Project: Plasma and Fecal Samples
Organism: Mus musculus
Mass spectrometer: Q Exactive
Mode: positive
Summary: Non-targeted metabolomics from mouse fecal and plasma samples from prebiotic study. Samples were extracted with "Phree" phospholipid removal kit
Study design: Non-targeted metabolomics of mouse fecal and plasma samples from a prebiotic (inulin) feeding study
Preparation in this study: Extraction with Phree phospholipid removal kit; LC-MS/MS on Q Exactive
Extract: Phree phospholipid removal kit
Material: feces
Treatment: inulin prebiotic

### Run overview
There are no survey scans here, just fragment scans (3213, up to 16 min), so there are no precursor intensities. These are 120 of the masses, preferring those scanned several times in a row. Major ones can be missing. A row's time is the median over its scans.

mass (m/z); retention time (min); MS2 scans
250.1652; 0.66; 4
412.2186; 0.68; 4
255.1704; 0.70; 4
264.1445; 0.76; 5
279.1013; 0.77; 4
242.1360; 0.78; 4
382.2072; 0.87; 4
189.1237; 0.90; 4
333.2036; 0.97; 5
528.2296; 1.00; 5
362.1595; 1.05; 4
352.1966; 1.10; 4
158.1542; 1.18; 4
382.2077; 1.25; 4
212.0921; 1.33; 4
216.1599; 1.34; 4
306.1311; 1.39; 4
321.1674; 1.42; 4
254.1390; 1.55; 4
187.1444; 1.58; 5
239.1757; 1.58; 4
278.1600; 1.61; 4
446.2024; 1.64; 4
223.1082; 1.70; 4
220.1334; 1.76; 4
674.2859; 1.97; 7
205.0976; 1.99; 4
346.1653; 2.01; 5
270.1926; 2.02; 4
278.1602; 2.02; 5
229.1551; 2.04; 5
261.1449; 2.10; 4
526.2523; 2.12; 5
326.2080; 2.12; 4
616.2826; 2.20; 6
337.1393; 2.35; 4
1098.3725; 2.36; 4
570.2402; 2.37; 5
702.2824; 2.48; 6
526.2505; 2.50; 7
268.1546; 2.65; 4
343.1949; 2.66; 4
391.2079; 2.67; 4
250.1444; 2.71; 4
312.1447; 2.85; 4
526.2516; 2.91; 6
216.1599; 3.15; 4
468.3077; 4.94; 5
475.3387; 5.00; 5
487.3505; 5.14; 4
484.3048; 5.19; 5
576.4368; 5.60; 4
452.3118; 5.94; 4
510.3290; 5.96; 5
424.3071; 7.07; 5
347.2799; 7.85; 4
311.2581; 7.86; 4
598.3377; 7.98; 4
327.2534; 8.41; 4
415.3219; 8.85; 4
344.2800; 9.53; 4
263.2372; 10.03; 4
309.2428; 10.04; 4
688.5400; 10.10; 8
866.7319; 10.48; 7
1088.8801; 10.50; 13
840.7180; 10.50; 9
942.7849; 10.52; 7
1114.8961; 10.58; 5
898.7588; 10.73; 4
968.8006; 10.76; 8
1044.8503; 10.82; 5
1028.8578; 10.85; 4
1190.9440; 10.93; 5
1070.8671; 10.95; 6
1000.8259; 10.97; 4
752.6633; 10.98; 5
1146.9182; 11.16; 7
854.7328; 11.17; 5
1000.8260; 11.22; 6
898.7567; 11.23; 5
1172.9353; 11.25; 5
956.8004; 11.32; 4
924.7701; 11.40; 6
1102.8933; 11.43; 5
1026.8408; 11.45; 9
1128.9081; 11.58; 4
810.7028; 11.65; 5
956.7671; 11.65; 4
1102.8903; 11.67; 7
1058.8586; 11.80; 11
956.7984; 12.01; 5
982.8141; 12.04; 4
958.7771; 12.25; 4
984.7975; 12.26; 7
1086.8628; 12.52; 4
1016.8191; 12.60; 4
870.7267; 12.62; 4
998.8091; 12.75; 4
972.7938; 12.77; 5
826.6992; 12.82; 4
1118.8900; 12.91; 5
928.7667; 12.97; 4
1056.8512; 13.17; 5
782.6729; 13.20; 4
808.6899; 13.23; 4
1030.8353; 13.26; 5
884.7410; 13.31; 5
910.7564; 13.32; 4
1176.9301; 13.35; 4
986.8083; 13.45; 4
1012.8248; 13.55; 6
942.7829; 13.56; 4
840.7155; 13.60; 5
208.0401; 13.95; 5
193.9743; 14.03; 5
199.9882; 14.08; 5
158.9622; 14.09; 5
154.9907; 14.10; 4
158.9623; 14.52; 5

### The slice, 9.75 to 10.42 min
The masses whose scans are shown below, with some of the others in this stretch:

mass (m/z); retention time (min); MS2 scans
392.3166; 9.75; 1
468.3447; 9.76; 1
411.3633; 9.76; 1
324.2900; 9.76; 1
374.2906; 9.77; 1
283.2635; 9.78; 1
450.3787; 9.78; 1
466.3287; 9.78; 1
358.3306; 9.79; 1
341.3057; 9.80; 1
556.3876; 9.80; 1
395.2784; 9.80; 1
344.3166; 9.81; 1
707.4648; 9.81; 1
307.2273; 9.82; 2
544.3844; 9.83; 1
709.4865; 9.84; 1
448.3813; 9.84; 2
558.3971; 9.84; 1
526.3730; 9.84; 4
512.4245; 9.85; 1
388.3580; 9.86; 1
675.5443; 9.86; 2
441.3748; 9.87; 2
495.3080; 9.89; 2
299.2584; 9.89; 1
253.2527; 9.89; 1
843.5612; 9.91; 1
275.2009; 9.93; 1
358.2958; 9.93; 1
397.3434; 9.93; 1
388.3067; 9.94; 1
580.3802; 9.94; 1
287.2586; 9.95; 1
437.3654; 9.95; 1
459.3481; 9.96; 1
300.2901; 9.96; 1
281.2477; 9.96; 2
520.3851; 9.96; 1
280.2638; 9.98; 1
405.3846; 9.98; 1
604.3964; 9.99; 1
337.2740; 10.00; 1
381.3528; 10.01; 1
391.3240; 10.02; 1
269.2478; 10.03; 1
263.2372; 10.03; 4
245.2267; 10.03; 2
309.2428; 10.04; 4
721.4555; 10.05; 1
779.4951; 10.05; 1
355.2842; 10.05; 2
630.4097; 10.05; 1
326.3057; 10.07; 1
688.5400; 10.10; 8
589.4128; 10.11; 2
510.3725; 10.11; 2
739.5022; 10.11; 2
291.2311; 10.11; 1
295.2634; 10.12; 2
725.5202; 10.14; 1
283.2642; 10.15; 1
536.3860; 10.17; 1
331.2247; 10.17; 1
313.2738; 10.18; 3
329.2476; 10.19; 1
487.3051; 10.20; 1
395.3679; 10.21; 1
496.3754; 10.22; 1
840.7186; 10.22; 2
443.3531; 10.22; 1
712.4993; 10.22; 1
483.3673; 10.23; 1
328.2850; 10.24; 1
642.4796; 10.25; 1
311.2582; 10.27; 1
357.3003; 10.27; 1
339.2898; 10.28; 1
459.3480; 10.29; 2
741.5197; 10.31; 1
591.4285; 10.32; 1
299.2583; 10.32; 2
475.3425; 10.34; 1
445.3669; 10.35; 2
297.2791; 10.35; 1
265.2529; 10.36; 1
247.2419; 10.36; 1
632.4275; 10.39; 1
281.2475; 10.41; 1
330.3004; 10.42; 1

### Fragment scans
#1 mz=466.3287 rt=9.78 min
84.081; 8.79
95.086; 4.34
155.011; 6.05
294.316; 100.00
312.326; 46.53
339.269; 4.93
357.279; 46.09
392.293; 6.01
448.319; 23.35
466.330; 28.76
Ion C23H49NO6P+, likely [M+H]+ of C23H48NO6P; structure open. Estimated probability 0.91. Class: Glycerophospholipids.
Fragment ions: 84.081 C5H10N+ | 95.086 C7H11+ | 155.011 C3H8O5P+ | 294.316 C20H40N+ | 312.326 C20H42NO+ | 392.293 C20H43NO4P+ | 448.319 C23H47NO5P+ | 466.330 C23H49NO6P+ (precursor)

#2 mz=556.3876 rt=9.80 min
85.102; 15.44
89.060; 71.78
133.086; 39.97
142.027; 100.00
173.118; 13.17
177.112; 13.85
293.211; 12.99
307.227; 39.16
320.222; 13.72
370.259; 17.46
Tentative composition C30H54NO8+. Estimated probability 0.70.
Fragment ions: 85.102 C6H13+ | 142.027 C6H6O4+• | 173.118 C9H17O3+ | 293.211 C18H29O3+ | 307.227 C19H31O3+ | 320.222 C19H30NO3+ | 370.259 C20H36NO5+

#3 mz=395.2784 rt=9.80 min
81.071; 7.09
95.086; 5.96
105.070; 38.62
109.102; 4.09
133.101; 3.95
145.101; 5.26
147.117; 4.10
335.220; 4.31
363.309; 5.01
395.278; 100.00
Ion C21H40NaO5+, likely [M+Na]+ of C21H40O5; structure open. Estimated probability 0.73.
Fragment ions: 81.071 C6H9+ | 95.086 C7H11+ | 105.070 C8H9+ | 109.102 C8H13+ | 133.101 C10H13+ | 145.101 C11H13+ | 147.117 C11H15+ | 335.220 C18H32NaO4+ | 395.278 C21H40NaO5+ (precursor)

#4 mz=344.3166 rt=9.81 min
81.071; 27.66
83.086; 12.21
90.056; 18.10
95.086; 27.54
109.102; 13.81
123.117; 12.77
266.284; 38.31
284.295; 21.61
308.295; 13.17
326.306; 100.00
Likely the lipid Cer 20:0;O2 (C20H41NO3, [M+H]+). Estimated probability 0.83.
Fragment ions: 81.071 C6H9+ | 83.086 C6H11+ | 90.056 C3H8NO2+ | 95.086 C7H11+ | 109.102 C8H13+ | 123.117 C9H15+ | 266.284 C18H36N+ | 284.295 C18H38NO+ | 308.295 C20H38NO+ | 326.306 C20H40NO2+

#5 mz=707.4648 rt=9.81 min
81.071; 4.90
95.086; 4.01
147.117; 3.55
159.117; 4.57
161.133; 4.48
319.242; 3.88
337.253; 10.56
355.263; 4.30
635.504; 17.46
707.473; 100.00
Fragments with one fitting formula: 161.133 C12H17+, 159.117 C12H15+, 147.117 C11H15+, 95.086 C7H11+, 81.071 C6H9+.

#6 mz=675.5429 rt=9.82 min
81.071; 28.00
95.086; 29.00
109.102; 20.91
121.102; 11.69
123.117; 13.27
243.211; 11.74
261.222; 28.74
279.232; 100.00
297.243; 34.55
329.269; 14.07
Ranked ion formulas (unconfirmed): C38H75O9+ 0.54; C37H76N2O6P+ 0.17. The first would be C38H74O9 as [M+H]+. Under C38H75O9+: fragment formulas: 329.269 C19H37O4+, 297.243 C18H33O3+, 279.232 C18H31O2+, 261.222 C18H29O+, 243.211 C18H27+, 123.117 C9H15+, 121.102 C9H13+, 109.102 C8H13+, 95.086 C7H11+, 81.071 C6H9+.

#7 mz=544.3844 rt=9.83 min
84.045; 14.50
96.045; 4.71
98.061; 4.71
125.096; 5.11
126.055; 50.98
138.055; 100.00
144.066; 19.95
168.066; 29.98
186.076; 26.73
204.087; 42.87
Fragments with one fitting formula: 144.066 C6H10NO3+, 138.055 C7H8NO2+, 126.055 C6H8NO2+, 125.096 C8H13O+, 84.045 C4H6NO+.

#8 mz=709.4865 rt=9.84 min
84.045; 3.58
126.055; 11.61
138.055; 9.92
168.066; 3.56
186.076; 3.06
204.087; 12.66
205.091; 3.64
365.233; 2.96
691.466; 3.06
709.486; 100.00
Fragments with one fitting formula: 138.055 C7H8NO2+, 126.055 C6H8NO2+, 84.045 C4H6NO+. Commonly read as 84.045 (glutamate or glutamine fragment), though other structures fit.

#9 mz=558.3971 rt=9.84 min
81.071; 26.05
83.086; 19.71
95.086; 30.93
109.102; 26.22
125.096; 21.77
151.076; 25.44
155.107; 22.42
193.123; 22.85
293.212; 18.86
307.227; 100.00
Fragments with one fitting formula: 155.107 C9H15O2+, 125.096 C8H13O+, 109.102 C8H13+, 95.086 C7H11+, 83.086 C6H11+, 81.071 C6H9+. Ranked ion formulas (unconfirmed): C37H52NO3+ 0.12; C34H56NO3S+ 0.09.

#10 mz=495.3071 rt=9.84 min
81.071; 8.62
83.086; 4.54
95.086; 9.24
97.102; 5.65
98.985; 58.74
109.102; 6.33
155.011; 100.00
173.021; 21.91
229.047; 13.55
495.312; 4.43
Ion C24H48O8P+, likely [M+H]+ of C24H47O8P; structure open. Estimated probability 0.99. Class: Glycerophospholipids.
Fragment ions: 81.071 C6H9+ | 83.086 C6H11+ | 95.086 C7H11+ | 97.102 C7H13+ | 98.985 H4O4P+ | 109.102 C8H13+ | 155.011 C3H8O5P+ | 173.021 C3H10O6P+ | 229.047 C6H14O7P+ | 495.312 C24H48O8P+ (precursor)

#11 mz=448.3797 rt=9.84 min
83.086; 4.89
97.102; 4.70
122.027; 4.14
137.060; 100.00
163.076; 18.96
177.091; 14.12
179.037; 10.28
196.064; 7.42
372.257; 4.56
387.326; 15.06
Ranked ion formulas (unconfirmed): C28H50NO3+ 0.84. The first would be C28H49NO3 as [M+H]+. Under C28H50NO3+: fragment formulas: 387.326 C26H43O2+, 177.091 C11H13O2+, 163.076 C10H11O2+, 137.060 C8H9O2+, 97.102 C7H13+, 83.086 C6H11+. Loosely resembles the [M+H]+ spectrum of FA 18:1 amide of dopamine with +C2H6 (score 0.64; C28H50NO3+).

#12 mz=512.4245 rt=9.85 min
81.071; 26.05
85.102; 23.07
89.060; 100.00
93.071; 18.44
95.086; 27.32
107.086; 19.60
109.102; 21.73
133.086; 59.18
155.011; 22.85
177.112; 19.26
Fragments with one fitting formula: 133.086 C6H13O3+, 109.102 C8H13+, 107.086 C8H11+, 95.086 C7H11+, 93.071 C7H9+, 89.060 C4H9O2+, 85.102 C6H13+, 81.071 C6H9+. Commonly read as 133.086 (polyethylene glycol unit), 89.060 (polyethylene glycol unit), though other structures fit.

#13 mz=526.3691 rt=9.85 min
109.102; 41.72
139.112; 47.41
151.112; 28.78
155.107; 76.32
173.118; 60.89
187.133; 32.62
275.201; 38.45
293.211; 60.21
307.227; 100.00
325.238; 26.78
Fragments with one fitting formula: 151.112 C10H15O+, 109.102 C8H13+.

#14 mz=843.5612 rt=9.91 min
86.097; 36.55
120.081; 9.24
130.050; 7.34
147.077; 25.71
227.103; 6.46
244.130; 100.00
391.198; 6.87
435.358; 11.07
Tentative composition C45H75N6O9+. Estimated probability 0.79. Class: Polypeptides.
Fragment ions: 86.097 C5H12N+ | 120.081 C8H10N+ | 130.050 C5H8NO3+ | 147.077 C5H11N2O3+ | 227.103 C10H15N2O4+ | 244.130 C10H18N3O4+ | 435.358 C26H47N2O3+

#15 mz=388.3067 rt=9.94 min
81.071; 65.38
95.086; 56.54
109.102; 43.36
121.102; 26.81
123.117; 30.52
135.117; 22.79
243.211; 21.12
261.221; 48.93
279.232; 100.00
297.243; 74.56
Ion C21H42NO5+, likely [M+NH4]+ of C21H38O5; structure open. This scan alone may not settle the call. Estimated probability 0.83.
Fragment ions: 81.071 C6H9+ | 95.086 C7H11+ | 109.102 C8H13+ | 121.102 C9H13+ | 123.117 C9H15+ | 135.117 C10H15+ | 243.211 C18H27+ | 261.221 C18H29O+ | 279.232 C18H31O2+ | 297.243 C18H33O3+
Candidates for C21H38O5 [M+NH4]+, with the chance of each: 0.13 CCCCCCC(CC1OC1CCCCCCCC(=O)OC)OC(C)=O | 0.87 not listed

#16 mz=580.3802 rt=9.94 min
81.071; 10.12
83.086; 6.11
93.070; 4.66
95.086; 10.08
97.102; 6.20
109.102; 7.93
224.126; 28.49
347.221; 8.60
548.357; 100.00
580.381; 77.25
Tentative composition C30H55NNaO8+. Another ion of the same compound would help confirm this. Estimated probability 0.55.
Fragment ions: 81.071 C6H9+ | 83.086 C6H11+ | 93.070 C7H9+ | 95.086 C7H11+ | 97.102 C7H13+ | 109.102 C8H13+ | 224.126 C10H19NNaO3+ | 347.221 C19H32NaO4+ | 548.357 C29H51NNaO7+ | 580.381 C30H55NNaO8+ (precursor)

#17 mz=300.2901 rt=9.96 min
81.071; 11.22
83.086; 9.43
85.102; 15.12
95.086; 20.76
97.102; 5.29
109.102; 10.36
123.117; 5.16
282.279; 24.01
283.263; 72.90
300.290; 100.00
Likely Palmitoylethanolamide, CCCCCCCCCCCCCCCC(=O)NCCO or a close isomer (C18H37NO2, [M+H]+). Estimated probability 0.76. Class: Organonitrogen compounds.
Fragment ions: 81.071 C6H9+ | 83.086 C6H11+ | 85.102 C6H13+ | 95.086 C7H11+ | 97.102 C7H13+ | 109.102 C8H13+ | 123.117 C9H15+ | 282.279 C18H36NO+ | 283.263 C18H35O2+ | 300.290 C18H38NO2+ (precursor)

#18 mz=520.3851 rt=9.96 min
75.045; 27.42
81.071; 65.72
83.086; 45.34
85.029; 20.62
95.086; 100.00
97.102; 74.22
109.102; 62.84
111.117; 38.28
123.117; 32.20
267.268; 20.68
Ranked ion formulas (unconfirmed): C27H54NO8+ 0.79. Under C27H54NO8+: assigned ions: 267.268 C18H35O+, 123.117 C9H15+, 111.117 C8H15+, 109.102 C8H13+, 97.102 C7H13+, 95.086 C7H11+, 85.029 C4H5O2+, 83.086 C6H11+, 81.071 C6H9+, 75.045 C3H7O2+.

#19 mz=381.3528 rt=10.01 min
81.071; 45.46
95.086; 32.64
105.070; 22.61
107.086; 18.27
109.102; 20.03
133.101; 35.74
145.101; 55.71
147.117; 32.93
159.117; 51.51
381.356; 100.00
Ranked ion formulas (unconfirmed): C28H45+ 0.78. Under C28H45+: assigned product ions: 159.117 C12H15+, 147.117 C11H15+, 145.101 C11H13+, 133.101 C10H13+, 109.102 C8H13+, 107.086 C8H11+, 105.070 C8H9+, 95.086 C7H11+, 81.071 C6H9+.

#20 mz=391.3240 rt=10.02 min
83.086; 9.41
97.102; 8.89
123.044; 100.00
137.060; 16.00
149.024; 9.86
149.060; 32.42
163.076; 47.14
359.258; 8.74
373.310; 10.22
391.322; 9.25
Ion C25H43O3+, likely [M+H]+ of C25H42O3; structure open. Estimated probability 0.72.
Fragment ions: 83.086 C6H11+ | 97.102 C7H13+ | 123.044 C7H7O2+ | 137.060 C8H9O2+ | 149.060 C9H9O2+ | 163.076 C10H11O2+ | 373.310 C25H41O2+ | 391.322 C25H43O3+ (precursor)

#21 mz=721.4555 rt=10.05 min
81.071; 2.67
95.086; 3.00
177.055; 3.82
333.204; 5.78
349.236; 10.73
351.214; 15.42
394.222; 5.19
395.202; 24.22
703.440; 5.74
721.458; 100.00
Fragments with one fitting formula: 95.086 C7H11+, 81.071 C6H9+.

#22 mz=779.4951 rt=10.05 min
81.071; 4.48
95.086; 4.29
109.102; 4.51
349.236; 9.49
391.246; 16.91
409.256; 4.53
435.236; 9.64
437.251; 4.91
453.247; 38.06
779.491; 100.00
Fragments with one fitting formula: 109.102 C8H13+, 95.086 C7H11+, 81.071 C6H9+.

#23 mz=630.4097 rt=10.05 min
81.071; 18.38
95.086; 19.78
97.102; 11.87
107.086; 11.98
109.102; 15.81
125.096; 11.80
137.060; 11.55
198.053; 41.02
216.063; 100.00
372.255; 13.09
Fragments with one fitting formula: 125.096 C8H13O+, 109.102 C8H13+, 107.086 C8H11+, 97.102 C7H13+, 95.086 C7H11+, 81.071 C6H9+. Ranked ion formulas (unconfirmed): C33H57N3NaO7+ 0.13.

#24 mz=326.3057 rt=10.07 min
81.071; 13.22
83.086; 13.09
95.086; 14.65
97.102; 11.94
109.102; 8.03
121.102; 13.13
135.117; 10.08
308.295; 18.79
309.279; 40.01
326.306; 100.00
A weak lead: NAE 18:1, C20H39NO2, [M+H]+. Estimated probability 0.53.
Fragment ions: 81.071 C6H9+ | 83.086 C6H11+ | 95.086 C7H11+ | 97.102 C7H13+ | 109.102 C8H13+ | 121.102 C9H13+ | 135.117 C10H15+ | 308.295 C20H38NO+ | 309.279 C20H37O2+ | 326.306 C20H40NO2+ (precursor)

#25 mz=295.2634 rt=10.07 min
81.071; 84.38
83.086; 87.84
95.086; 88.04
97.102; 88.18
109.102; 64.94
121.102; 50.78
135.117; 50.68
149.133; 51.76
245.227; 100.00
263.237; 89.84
Ion C19H35O2+, likely [M+H]+ of C19H34O2; structure open. Estimated probability 0.83. Class: Fatty Acyls.
Fragment ions: 81.071 C6H9+ | 83.086 C6H11+ | 95.086 C7H11+ | 97.102 C7H13+ | 109.102 C8H13+ | 121.102 C9H13+ | 135.117 C10H15+ | 149.133 C11H17+ | 245.227 C18H29+ | 263.237 C18H31O+

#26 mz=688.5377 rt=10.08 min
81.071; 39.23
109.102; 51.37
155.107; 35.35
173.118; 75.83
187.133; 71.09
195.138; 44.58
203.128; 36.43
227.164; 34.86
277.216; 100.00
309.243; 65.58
Ranked ion formulas (unconfirmed): C38H74NO9+ 0.57. The first would be C38H73NO9 as [M+H]+. Under C38H74NO9+: assigned ions: 309.243 C19H33O3+, 277.216 C18H29O2+, 227.164 C13H23O3+, 203.128 C10H19O4+, 195.138 C12H19O2+, 187.133 C10H19O3+, 173.118 C9H17O3+, 155.107 C9H15O2+, 109.102 C8H13+, 81.071 C6H9+.

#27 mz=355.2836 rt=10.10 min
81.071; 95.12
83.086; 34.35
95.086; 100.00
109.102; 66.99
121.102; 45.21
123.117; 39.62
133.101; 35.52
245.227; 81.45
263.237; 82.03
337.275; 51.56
Ion C21H39O4+, likely [M+H]+ of C21H38O4; structure open. Estimated probability 0.95.
Fragment ions: 81.071 C6H9+ | 83.086 C6H11+ | 95.086 C7H11+ | 109.102 C8H13+ | 121.102 C9H13+ | 123.117 C9H15+ | 133.101 C10H13+ | 245.227 C18H29+ | 263.237 C18H31O+ | 337.275 C21H37O3+

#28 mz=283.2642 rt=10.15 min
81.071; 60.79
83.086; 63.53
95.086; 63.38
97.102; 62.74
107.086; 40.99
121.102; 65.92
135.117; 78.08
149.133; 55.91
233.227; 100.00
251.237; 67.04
Composition C18H35O2+; not identified further. Estimated probability 1.00. Class: Fatty Acyls.
Fragment ions: 81.071 C6H9+ | 83.086 C6H11+ | 95.086 C7H11+ | 97.102 C7H13+ | 107.086 C8H11+ | 121.102 C9H13+ | 135.117 C10H15+ | 149.133 C11H17+ | 233.227 C17H29+ | 251.237 C17H31O+

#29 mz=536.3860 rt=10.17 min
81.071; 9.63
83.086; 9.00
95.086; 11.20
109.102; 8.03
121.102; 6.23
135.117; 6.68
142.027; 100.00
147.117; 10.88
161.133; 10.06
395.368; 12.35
Ion C31H55NO4P+, likely [M+H]+ of C31H54NO4P; structure open. This scan alone may not settle the call. Estimated probability 0.87.
Fragment ions: 81.071 C6H9+ | 83.086 C6H11+ | 95.086 C7H11+ | 109.102 C8H13+ | 121.102 C9H13+ | 135.117 C10H15+ | 142.027 C2H9NO4P+ | 147.117 C11H15+ | 161.133 C12H17+ | 395.368 C29H47+
Candidates for C31H54NO4P [M+H]+, with the chance of each: 0.18 CCC(C=CC(C)C1CCC2C3CC=C4CC(OP(=O)(O)OCCN)CCC4(C)C3CCC12C)C(C)C (in silico) | 0.82 not listed

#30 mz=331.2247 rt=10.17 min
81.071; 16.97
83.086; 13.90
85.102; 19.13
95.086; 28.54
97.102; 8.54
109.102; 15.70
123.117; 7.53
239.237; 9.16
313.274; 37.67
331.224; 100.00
Composition C19H32NaO3+; not identified further. Another ion of the same compound would help confirm this. Estimated probability 0.98.
Fragment ions: 81.071 C6H9+ | 83.086 C6H11+ | 85.102 C6H13+ | 95.086 C7H11+ | 97.102 C7H13+ | 109.102 C8H13+ | 123.117 C9H15+ | 239.237 C16H31O+ | 331.224 C19H32NaO3+ (precursor)

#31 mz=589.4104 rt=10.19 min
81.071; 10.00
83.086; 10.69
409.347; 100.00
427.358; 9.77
Tentatively CCC(C=CC(C)C1CCC2C3C(=O)C=C4CC(OC5OC(CO)C(O)C(O)C5O)CCC4(C)C3CCC12C)C(C)C or a related isomer (C35H56O7, [M+H]+). Estimated probability 0.51. Class: Steroids and steroid derivatives.
Fragment ions: 81.071 C6H9+ | 83.086 C6H11+ | 409.347 C29H45O+ | 427.358 C29H47O2+
Candidates for C35H56O7 [M+H]+, with the chance of each: 0.40 CCC(C=CC(C)C1CCC2C3C(=O)C=C4CC(OC5OC(CO)C(O)C(O)C5O)CCC4(C)C3CCC12C)C(C)C | 0.05 COC12CC=C3C(=CCC4(C)C3CCC4C(C)C=CC(C)C(C)C)C1(C)CCC(OC1OC(CO)C(O)C(O)C1O)C2 | 0.55 not listed

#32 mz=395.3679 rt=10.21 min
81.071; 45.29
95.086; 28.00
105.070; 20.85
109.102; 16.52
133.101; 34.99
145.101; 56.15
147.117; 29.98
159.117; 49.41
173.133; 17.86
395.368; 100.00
Tentative composition C29H47+. Estimated probability 0.88. Class: Steroids and steroid derivatives.
Fragment ions: 81.071 C6H9+ | 95.086 C7H11+ | 105.070 C8H9+ | 109.102 C8H13+ | 133.101 C10H13+ | 145.101 C11H13+ | 147.117 C11H15+ | 159.117 C12H15+ | 173.133 C13H17+ | 395.368 C29H47+ (precursor)
Candidates, with the chance of each: 0.19 Ikshusterol, CCC(CCC(C)C1CCC2C3C(O)C=C4CC(O)CCC4(C)C3CCC12C)C(C)C as [M+H-2H2O]+ | 0.04 Stigmast-4-ene-3,6-diol, CCC(CCC(C)C1CCC2C3CC(O)C4=CC(O)CCC4(C)C3CCC12C)C(C)C as [M+H-2H2O]+ | 0.04 CCC(CCC(C)C1CCC2C3C=CC4=CC=CCC4(C)C3CCC12C)C(C)C as [M+H]+ | 0.73 not listed

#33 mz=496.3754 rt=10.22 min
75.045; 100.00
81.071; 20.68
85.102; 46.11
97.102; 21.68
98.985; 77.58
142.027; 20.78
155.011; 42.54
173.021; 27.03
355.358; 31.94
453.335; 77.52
A weak lead: LPE O-20:0, C25H54NO6P, [M+H]+. Estimated probability 0.57.
Fragment ions: 75.045 C3H7O2+ | 81.071 C6H9+ | 85.102 C6H13+ | 97.102 C7H13+ | 98.985 H4O4P+ | 142.027 C2H9NO4P+ | 155.011 C3H8O5P+ | 173.021 C3H10O6P+ | 355.358 C23H47O2+ | 453.335 C23H50O6P+

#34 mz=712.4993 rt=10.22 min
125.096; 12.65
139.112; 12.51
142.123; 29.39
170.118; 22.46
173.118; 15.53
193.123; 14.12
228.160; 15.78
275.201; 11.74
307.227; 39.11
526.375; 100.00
Tentative composition C39H70NO10+. Estimated probability 0.87.
Fragment ions: 125.096 C8H13O+ | 139.112 C9H15O+ | 142.123 C8H16NO+ | 170.118 C9H16NO2+ | 173.118 C9H17O3+ | 193.123 C12H17O2+ | 228.160 C12H22NO3+ | 275.201 C18H27O2+ | 307.227 C19H31O3+ | 526.375 C29H52NO7+

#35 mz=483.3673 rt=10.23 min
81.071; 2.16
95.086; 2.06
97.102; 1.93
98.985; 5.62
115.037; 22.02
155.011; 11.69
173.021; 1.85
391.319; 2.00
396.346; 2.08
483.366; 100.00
Fragments with one fitting formula: 97.102 C7H13+, 95.086 C7H11+, 81.071 C6H9+.

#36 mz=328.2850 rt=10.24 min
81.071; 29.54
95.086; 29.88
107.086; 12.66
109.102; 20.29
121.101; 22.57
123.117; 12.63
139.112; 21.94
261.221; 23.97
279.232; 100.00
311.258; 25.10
Ion C19H38NO3+, likely [M+NH4]+ of C19H34O3; structure open. Estimated probability 0.91.
Fragment ions: 81.071 C6H9+ | 95.086 C7H11+ | 107.086 C8H11+ | 109.102 C8H13+ | 121.101 C9H13+ | 123.117 C9H15+ | 139.112 C9H15O+ | 261.221 C18H29O+ | 279.232 C18H31O2+ | 311.258 C19H35O3+

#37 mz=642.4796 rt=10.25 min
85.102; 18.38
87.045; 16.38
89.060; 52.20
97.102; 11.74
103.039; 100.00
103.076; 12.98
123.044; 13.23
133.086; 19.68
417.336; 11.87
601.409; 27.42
Tentatively CCCCCCCCCCCCCCOCCOCCOCCOCCOCCOCCOCCOCCOCC(=O)O or a related isomer (C32H64O11, [M+NH4]+). This scan alone may not settle the call. Estimated probability 0.53.
Fragment ions: 85.102 C6H13+ | 87.045 C4H7O2+ | 89.060 C4H9O2+ | 97.102 C7H13+ | 103.039 C4H7O3+ | 103.076 C5H11O2+ | 123.044 C7H7O2+ | 133.086 C6H13O3+

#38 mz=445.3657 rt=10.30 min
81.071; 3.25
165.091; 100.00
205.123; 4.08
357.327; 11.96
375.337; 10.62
Ion C29H49O3+, likely [M+H]+ of C29H48O3; structure open. Estimated probability 0.87. Class: Prenol lipids.
Fragment ions: 165.091 C10H13O2+ | 205.123 C13H17O2+
Candidates for C29H48O3 [M+H]+, with the chance of each: 0.09 Cc1c(C)c2c(c(C)c1O)CCC(C)(CCCC(C)CCCC(C)CCCC(C)C=O)O2 (in silico) | 0.04 Cc1c(C)c2c(c(C)c1O)CCC(C)(CCCC(C)CCCC(C)CCCC1(C)CO1)O2 (in silico) | 0.03 Cc1c(C)c2c(c(C)c1O)CC(=O)C(C)(CCCC(C)CCCC(C)CCCC(C)C)O2 | 0.84 not listed

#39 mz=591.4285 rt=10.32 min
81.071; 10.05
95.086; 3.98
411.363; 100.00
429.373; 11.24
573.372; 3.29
Tentatively CCC(CCC(C)C1CCC2C3C(=O)C=C4CC(OC5OC(CO)C(O)C(O)C5O)CCC4(C)C3CCC12C)C(C)C or a related isomer (C35H58O7, [M+H]+). Estimated probability 0.66. Class: Steroids and steroid derivatives.
Fragment ions: 81.071 C6H9+ | 411.363 C29H47O+ | 429.373 C29H49O2+

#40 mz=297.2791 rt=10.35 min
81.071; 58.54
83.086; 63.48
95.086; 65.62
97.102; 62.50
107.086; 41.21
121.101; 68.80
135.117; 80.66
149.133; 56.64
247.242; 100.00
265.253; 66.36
Ion C19H37O2+, likely [M+H]+ of C19H36O2; structure open. Estimated probability 0.84. Class: Fatty Acyls.
Fragment ions: 81.071 C6H9+ | 83.086 C6H11+ | 95.086 C7H11+ | 97.102 C7H13+ | 107.086 C8H11+ | 121.101 C9H13+ | 135.117 C10H15+ | 149.133 C11H17+ | 247.242 C18H31+ | 265.253 C18H33O+

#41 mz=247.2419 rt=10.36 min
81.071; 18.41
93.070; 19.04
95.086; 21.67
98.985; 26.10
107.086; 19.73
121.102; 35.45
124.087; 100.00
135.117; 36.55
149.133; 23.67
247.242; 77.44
Composition C18H31+; not identified further. Estimated probability 1.00.
Fragment ions: 81.071 C6H9+ | 93.070 C7H9+ | 95.086 C7H11+ | 107.086 C8H11+ | 121.102 C9H13+ | 135.117 C10H15+ | 149.133 C11H17+ | 247.242 C18H31+ (precursor)
Candidates, with the chance of each: 0.16 octadeca-7,9,12-trien-6-ol, CCCCCC=CCC=CC=CC(O)CCCCC as [M+H-H2O]+ | 0.08 octadeca-9,12,15-trien-8-ol, CCC=CCC=CCC=CC(O)CCCCCCC as [M+H-H2O]+ | 0.06 octadeca-3,6,9,12-tetraene, CCC=CCC=CCC=CCC=CCCCCC as [M+H]+ | 0.70 not listed

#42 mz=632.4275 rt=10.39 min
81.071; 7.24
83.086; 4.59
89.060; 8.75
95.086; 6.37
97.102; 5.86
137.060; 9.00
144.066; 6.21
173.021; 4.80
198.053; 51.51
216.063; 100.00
Fragments with one fitting formula: 144.066 C6H10NO3+, 97.102 C7H13+, 95.086 C7H11+, 89.060 C4H9O2+, 81.071 C6H9+. Ranked ion formulas (unconfirmed): C33H63NO8P+ 0.40; C35H58N3O7+ 0.30.

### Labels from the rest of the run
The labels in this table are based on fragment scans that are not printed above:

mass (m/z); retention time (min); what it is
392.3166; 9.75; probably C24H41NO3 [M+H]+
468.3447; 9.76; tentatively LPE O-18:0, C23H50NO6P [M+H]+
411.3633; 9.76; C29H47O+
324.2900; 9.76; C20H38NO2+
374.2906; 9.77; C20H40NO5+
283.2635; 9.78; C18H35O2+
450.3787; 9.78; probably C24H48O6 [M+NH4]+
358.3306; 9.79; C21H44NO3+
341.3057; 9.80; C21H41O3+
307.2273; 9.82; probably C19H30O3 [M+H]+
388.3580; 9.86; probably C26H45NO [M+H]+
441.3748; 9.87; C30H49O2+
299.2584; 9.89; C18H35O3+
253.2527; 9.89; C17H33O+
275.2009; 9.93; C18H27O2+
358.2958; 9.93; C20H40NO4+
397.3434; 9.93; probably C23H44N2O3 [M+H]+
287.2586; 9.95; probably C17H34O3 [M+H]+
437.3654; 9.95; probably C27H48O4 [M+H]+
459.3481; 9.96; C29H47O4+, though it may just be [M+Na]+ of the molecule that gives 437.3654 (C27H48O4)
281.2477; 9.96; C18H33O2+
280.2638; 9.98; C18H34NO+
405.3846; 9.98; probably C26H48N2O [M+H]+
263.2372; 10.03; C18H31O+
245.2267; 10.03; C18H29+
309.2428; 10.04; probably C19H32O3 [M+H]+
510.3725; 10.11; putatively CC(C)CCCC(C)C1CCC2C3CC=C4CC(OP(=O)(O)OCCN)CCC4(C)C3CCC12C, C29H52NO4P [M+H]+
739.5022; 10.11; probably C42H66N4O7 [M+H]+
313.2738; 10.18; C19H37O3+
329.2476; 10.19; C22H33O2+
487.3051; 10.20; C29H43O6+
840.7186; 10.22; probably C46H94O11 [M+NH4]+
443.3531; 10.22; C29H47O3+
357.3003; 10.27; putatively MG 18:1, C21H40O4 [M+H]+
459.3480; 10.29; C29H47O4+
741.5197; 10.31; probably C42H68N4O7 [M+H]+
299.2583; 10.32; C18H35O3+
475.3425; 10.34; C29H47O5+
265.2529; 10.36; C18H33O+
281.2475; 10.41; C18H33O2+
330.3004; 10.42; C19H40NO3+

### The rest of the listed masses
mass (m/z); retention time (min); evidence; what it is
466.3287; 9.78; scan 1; probably C23H48NO6P [M+H]+
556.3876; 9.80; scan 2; tentatively C30H54NO8+
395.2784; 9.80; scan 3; probably C21H40O5 [M+Na]+
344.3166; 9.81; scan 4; likely Cer 20:0;O2, C20H41NO3 [M+H]+
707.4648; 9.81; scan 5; no label
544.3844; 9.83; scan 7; no label
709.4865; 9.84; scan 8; no label
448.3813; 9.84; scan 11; no label
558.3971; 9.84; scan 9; no label
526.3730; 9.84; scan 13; no label
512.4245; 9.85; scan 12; no label
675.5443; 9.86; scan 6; no label
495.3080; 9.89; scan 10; probably C24H47O8P [M+H]+
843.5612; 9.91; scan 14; tentatively C45H75N6O9+
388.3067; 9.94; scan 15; probably C21H38O5 [M+NH4]+
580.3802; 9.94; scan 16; tentatively C30H55NNaO8+
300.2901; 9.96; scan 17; likely Palmitoylethanolamide or an isomer, C18H37NO2 [M+H]+
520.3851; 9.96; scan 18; no label
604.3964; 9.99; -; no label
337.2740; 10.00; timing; probably [M+H-H2O]+ of the molecule that gives 355.2842 (C21H38O4)
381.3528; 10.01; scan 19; no label
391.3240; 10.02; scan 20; probably C25H42O3 [M+H]+
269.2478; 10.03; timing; probably [M+H-H2O]+ of the molecule that gives 287.2586 (C17H34O3)
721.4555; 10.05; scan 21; no label
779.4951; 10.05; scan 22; no label
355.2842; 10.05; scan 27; probably C21H38O4 [M+H]+
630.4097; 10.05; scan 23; no label
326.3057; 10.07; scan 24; tentatively NAE 18:1, C20H39NO2 [M+H]+
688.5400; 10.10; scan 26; no label
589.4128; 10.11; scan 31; tentatively CCC(C=CC(C)C1CCC2C3C(=O)C=C4CC(OC5OC(CO)C(O)C(O)C5O)CCC4(C)C3CCC12C)C(C)C or an isomer, C35H56O7 [M+H]+
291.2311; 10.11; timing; probably [M+H-H2O]+ of the molecule that gives 309.2428 (C19H32O3)
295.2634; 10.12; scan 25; probably C19H34O2 [M+H]+
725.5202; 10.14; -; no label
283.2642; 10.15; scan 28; C18H35O2+
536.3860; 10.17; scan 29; probably C31H54NO4P [M+H]+
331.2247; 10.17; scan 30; probably C19H32NaO3+
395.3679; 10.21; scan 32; tentatively C29H47+
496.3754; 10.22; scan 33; tentatively LPE O-20:0, C25H54NO6P [M+H]+
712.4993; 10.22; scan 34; tentatively C39H70NO10+
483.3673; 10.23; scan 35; no label
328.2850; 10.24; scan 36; probably C19H34O3 [M+NH4]+
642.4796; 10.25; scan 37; tentatively CCCCCCCCCCCCCCOCCOCCOCCOCCOCCOCCOCCOCCOCC(=O)O or an isomer, C32H64O11 [M+NH4]+, usually a lab contaminant
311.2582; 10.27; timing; probably [M+H]+ of the molecule that gives 328.2850 (C19H34O3)
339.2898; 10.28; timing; probably [M+H-H2O]+ of the molecule that gives 357.3003 (putatively MG 18:1)
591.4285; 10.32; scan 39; tentatively CCC(CCC(C)C1CCC2C3C(=O)C=C4CC(OC5OC(CO)C(O)C(O)C5O)CCC4(C)C3CCC12C)C(C)C or an isomer, C35H58O7 [M+H]+
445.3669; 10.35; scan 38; probably C29H48O3 [M+H]+
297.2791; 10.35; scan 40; probably C19H36O2 [M+H]+
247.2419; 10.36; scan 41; C18H31+
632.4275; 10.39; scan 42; no label

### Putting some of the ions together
- At 9.95 min, 2 masses probably come from one molecule, C17H34O3: 287.2586 [M+H]+ and 269.2478 [M+H-H2O]+.
- At 10.04 min, 2 masses probably come from one molecule, C19H32O3: 309.2428 [M+H]+ and 291.2311 [M+H-H2O]+.
- At 10.05 min, 2 masses probably come from one molecule, C21H38O4: 355.2842 [M+H]+ and 337.2740 [M+H-H2O]+.
- At 10.24 min, 2 masses probably come from one molecule, C19H34O3: 328.2850 [M+NH4]+ and 311.2582 [M+H]+.
- At 10.27 min, 2 masses probably come from one molecule, putatively MG 18:1 (C21H40O4): 357.3003 [M+H]+ and 339.2898 [M+H-H2O]+.